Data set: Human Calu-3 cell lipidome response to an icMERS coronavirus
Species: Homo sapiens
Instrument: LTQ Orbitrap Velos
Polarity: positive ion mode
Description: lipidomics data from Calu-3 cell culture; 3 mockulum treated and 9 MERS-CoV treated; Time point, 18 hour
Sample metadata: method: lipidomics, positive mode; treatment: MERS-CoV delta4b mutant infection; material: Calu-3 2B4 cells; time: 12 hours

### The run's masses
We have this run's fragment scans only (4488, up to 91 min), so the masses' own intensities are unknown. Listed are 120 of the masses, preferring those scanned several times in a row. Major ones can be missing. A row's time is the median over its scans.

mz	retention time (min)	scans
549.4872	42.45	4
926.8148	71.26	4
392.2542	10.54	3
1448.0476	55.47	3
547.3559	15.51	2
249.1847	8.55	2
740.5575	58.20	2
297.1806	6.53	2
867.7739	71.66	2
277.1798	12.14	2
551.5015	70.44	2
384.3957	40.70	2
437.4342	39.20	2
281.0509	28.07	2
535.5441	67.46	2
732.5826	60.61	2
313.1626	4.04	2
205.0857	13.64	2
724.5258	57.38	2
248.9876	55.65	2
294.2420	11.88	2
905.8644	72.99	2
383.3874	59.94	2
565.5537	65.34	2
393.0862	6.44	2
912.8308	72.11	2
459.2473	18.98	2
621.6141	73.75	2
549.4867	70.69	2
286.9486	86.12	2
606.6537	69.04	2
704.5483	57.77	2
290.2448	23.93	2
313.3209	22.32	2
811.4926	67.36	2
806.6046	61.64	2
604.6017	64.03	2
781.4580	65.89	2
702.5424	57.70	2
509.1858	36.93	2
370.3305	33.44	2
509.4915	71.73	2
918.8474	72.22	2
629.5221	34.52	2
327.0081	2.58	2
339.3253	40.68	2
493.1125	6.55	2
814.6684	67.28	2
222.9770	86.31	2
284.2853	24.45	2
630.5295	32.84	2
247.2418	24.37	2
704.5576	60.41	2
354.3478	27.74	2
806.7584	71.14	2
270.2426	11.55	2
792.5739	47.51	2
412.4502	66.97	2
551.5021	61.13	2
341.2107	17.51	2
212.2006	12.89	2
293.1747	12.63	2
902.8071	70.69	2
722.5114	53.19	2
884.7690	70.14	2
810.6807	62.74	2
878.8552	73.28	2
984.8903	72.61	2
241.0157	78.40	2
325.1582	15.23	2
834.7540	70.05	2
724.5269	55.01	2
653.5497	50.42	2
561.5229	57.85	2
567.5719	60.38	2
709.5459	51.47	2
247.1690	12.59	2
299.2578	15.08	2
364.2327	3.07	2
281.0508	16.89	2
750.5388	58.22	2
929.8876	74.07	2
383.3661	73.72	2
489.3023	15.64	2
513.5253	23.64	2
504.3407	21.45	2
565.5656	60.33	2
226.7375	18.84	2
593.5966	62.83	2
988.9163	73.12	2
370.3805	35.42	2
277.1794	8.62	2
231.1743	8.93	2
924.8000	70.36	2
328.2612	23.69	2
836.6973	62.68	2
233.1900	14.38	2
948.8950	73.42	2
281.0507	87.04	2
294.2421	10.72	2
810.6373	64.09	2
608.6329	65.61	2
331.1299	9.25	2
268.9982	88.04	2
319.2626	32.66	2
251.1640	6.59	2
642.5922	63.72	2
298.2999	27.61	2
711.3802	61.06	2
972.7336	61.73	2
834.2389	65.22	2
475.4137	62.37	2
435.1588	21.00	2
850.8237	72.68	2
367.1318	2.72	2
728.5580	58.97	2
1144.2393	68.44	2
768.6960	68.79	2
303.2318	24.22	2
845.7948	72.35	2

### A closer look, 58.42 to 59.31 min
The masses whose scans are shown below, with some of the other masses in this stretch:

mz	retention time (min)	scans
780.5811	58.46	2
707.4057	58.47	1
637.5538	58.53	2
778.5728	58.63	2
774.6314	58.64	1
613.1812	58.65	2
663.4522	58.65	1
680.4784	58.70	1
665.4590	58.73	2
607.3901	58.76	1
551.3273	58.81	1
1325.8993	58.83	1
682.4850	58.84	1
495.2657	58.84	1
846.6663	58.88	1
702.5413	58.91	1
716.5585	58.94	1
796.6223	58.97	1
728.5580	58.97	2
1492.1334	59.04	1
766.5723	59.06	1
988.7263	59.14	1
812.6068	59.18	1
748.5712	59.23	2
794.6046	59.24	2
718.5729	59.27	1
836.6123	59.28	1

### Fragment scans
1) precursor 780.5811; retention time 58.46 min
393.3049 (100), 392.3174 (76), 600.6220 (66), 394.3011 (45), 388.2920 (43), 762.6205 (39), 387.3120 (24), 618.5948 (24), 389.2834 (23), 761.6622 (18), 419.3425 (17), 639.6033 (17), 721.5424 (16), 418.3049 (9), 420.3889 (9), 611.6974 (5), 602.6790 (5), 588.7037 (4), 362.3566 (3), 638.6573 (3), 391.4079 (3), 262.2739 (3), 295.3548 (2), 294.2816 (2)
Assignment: Best ion formula, uncertain: C45H81NO7P+. The selected precursor is its M+2 isotope peak.

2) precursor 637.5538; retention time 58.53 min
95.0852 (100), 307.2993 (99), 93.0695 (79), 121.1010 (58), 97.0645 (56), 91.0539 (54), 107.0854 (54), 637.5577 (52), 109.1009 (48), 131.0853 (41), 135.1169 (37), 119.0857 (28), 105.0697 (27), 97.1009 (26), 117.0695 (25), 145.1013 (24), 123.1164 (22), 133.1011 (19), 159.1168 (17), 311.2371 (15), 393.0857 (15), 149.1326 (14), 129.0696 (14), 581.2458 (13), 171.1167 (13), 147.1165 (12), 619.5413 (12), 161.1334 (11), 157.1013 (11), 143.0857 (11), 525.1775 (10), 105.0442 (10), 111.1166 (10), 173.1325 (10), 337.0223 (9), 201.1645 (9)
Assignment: Best ion formula, uncertain: C43H73O3+.
Peak assignments:
  637.5577 = C43H73O3+ precursor
  311.2371 = C22H31O+
  307.2993 = C21H39O+
  201.1645 = C15H21+
  173.1325 = C13H17+
  171.1167 = C13H15+
  161.1334 = C12H17+
  159.1168 = C12H15+
  157.1013 = C12H13+
  149.1326 = C11H17+
  147.1165 = C11H15+
  145.1013 = C11H13+
  143.0857 = C11H11+
  135.1169 = C10H15+
  133.1011 = C10H13+
  131.0853 = C10H11+
  129.0696 = C10H9+
  123.1164 = C9H15+
  121.1010 = C9H13+
  119.0857 = C9H11+
  117.0695 = C9H9+
  111.1166 = C8H15+
  109.1009 = C8H13+
  107.0854 = C8H11+
  105.0697 = C8H9+
  97.1009 = C7H13+
  97.0645 = C6H9O+
  95.0852 = C7H11+
  93.0695 = C7H9+
  91.0539 = C7H7+

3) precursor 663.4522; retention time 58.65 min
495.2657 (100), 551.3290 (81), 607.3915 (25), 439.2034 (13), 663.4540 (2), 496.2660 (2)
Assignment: [M+H]+ of C42H63O4P; probably Tris(2,4-di-tert-butylphenyl)phosphate, CC(C)(C)c1ccc(OP(=O)(Oc2ccc(C(C)(C)C)cc2C(C)(C)C)Oc2ccc(C(C)(C)C)cc2C(C)(C)C)c(C(C)(C)C)c1 or a near isomer. Confidence 0.75. Likely class: Organic phosphoric acids and derivatives.
Peak assignments:
  663.4540 = C42H64O4P+ precursor
  607.3915 = C38H56O4P+ (C4H8 lost)
  551.3290 = C34H48O4P+
  495.2657 = C30H40O4P+
  439.2034 = C26H32O4P+
Candidates for C42H63O4P [M+H]+, with the chance of each:
  Tris(2,4-di-tert-butylphenyl)phosphate, CC(C)(C)c1ccc(OP(=O)(Oc2ccc(C(C)(C)C)cc2C(C)(C)C)Oc2ccc(C(C)(C)C)cc2C(C)(C)C)c(C(C)(C)C)c1, p=0.40
  tris(3,5-ditert-butylphenyl) phosphate, CC(C)(C)c1cc(OP(=O)(Oc2cc(C(C)(C)C)cc(C(C)(C)C)c2)Oc2cc(C(C)(C)C)cc(C(C)(C)C)c2)cc(C(C)(C)C)c1, p=0.04
  something else, p=0.56

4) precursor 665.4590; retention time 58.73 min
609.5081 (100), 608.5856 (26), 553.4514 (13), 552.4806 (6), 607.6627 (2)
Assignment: Best ion formula, uncertain: C42H64O4P+. The selected precursor is its M+2 isotope peak.

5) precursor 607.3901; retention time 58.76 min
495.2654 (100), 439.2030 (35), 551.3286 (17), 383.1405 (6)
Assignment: Likely formula C38H55O4P ([M+H]+, ion C38H56O4P+). Confidence 0.88.
Peak assignments:
  551.3286 = C34H48O4P+ (C4H8 lost)
  495.2654 = C30H40O4P+
  439.2030 = C26H32O4P+
  383.1405 = C22H24O4P+
Candidates for C38H55O4P [M+H]+, with the chance of each:
  CC(C)(C)c1ccc(OP(=O)(Oc2ccc(C(C)(C)C)cc2C(C)(C)C)Oc2ccc(C(C)(C)C)cc2C(C)(C)C)cc1 (in silico), p=0.16
  (2-tert-butylphenyl) bis(2,4-ditert-butylphenyl) phosphate, CC(C)(C)c1ccc(OP(=O)(Oc2ccccc2C(C)(C)C)Oc2ccc(C(C)(C)C)cc2C(C)(C)C)c(C(C)(C)C)c1, p=0.04
  something else, p=0.80

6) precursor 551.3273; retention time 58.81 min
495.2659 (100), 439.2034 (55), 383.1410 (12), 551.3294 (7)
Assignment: [M+H]+ of C34H47O4P; best candidate, uncertain: bis(2,4-ditert-butylphenyl) phenyl phosphate, CC(C)(C)c1ccc(OP(=O)(Oc2ccccc2)Oc2ccc(C(C)(C)C)cc2C(C)(C)C)c(C(C)(C)C)c1. Confidence 0.54. Likely class: Organic phosphoric acids and derivatives.
Peak assignments:
  551.3294 = C34H48O4P+ precursor
  495.2659 = C30H40O4P+ (C4H8 lost)
  439.2034 = C26H32O4P+
  383.1410 = C22H24O4P+
Candidates for C34H47O4P [M+H]+, with the chance of each:
  bis(2,4-ditert-butylphenyl) phenyl phosphate, CC(C)(C)c1ccc(OP(=O)(Oc2ccccc2)Oc2ccc(C(C)(C)C)cc2C(C)(C)C)c(C(C)(C)C)c1, p=0.54
  something else, p=0.46

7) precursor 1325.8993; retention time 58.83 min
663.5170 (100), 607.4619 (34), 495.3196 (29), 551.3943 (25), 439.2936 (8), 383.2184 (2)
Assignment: Best ion formula, uncertain: C84H127O8P2+. This ion alone may not settle the call. Some main peaks are unassigned, so the spectrum may be mixed.

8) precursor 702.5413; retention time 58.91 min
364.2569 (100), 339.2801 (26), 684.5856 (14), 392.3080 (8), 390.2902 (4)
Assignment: Composition C39H77NO7P+; not identified further. This scan alone may not settle the call. Some main peaks are unassigned, so the spectrum may be mixed.

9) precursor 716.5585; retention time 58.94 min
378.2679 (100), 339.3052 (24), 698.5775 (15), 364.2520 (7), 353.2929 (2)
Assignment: Best ion formula, uncertain: C40H79NO7P+. This scan alone may not settle the call. Confidence 0.73.
Peak assignments:
  339.3052 = C25H39+

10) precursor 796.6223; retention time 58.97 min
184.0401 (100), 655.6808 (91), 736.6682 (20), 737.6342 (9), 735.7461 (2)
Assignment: Best ion formula, uncertain: C46H87NO7P+. This scan alone may not settle the call. Some main peaks are unassigned, so the spectrum may be mixed.

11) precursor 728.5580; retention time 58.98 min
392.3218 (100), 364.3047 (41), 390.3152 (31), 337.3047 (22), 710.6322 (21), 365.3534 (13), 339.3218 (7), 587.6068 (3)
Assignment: Best ion formula, uncertain: C41H79NO7P+. This scan alone may not settle the call. Confidence 0.77.
Peak assignments:
  390.3152 = C28H40N+

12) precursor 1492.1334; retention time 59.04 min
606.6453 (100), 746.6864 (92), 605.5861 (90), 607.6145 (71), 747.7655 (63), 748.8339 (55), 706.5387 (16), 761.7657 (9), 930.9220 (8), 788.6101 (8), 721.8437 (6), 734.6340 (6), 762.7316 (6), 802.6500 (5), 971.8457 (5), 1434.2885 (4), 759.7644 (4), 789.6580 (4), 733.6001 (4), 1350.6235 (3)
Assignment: Best ion formula, uncertain: C82H161N2O16P2+. This ion alone may not settle the call. Some main peaks are unassigned, so the spectrum may be mixed.

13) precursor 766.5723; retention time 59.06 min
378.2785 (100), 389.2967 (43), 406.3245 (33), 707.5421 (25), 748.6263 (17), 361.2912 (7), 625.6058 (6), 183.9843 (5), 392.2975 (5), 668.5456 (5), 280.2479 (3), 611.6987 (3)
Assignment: Best ion formula, uncertain: C44H81NO7P+. Confidence 0.73.
Peak assignments:
  378.2785 = C26H36NO+

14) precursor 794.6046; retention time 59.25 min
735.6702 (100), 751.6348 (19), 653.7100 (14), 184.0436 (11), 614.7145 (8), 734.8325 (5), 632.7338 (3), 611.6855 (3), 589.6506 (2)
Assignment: Composition C46H85NO7P+; not identified further. This scan alone may not settle the call. Some main peaks are unassigned, so the spectrum may be mixed.

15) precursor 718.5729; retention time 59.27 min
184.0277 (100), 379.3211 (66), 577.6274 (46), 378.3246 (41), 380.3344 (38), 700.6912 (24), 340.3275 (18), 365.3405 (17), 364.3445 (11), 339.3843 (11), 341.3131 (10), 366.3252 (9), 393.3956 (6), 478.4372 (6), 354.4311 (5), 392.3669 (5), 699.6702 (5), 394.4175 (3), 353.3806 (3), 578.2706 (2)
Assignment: Best ion formula, uncertain: C40H81NO7P+. This scan alone may not settle the call. Confidence 0.72.
Peak assignments:
  478.4372 = C27H61NO3P+
  379.3211 = C24H43O3+
  365.3405 = C24H45O2+
  184.0277 = C8H9O3P+•

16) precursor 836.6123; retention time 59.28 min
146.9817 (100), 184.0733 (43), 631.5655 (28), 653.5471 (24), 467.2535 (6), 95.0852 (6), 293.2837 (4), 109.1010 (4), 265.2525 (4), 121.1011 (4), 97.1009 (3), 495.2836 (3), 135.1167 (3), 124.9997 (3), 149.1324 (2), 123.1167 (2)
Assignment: Likely formula C46H88NO8P ([M+Na]+, ion C46H88NNaO8P+). Confidence 0.77. Likely class: Glycerophospholipids. This scan alone may not settle the call.
Peak assignments:
  467.2535 = C23H41NaO6P+
  293.2837 = C20H37O+
  146.9817 = C2H5NaO4P+
  109.1010 = C8H13+
  95.0852 = C7H11+

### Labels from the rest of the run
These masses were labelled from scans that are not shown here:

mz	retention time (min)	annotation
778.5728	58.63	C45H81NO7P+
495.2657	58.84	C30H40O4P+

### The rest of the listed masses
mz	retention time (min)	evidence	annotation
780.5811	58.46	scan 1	perhaps an isotope peak of C45H81NO7P+
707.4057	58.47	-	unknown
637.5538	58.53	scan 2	tentatively C43H73O3+
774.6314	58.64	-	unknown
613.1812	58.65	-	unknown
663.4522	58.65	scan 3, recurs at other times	likely Tris(2,4-di-tert-butylphenyl)phosphate or an isomer, C42H63O4P [M+H]+, usually a lab contaminant (perhaps background, or a peak's tail)
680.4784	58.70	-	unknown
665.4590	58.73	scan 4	perhaps an isotope peak of C42H64O4P+
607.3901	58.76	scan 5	probably C38H55O4P [M+H]+
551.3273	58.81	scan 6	tentatively bis(2,4-ditert-butylphenyl) phenyl phosphate, C34H47O4P [M+H]+, usually a lab contaminant
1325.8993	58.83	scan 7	tentatively C84H127O8P2+ (the spectrum may be mixed)
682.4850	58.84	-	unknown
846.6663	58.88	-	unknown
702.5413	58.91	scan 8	probably C39H77NO7P+ (the spectrum may be mixed)
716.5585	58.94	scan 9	tentatively C40H79NO7P+
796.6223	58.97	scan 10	tentatively C46H87NO7P+ (the spectrum may be mixed)
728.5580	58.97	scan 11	tentatively C41H79NO7P+
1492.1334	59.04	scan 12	tentatively C82H161N2O16P2+ (the spectrum may be mixed)
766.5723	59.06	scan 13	tentatively C44H81NO7P+
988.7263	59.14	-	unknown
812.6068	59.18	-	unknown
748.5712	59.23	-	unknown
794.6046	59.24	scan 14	probably C46H85NO7P+ (the spectrum may be mixed)
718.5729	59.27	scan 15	tentatively C40H81NO7P+
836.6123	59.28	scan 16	probably C46H88NO8P [M+Na]+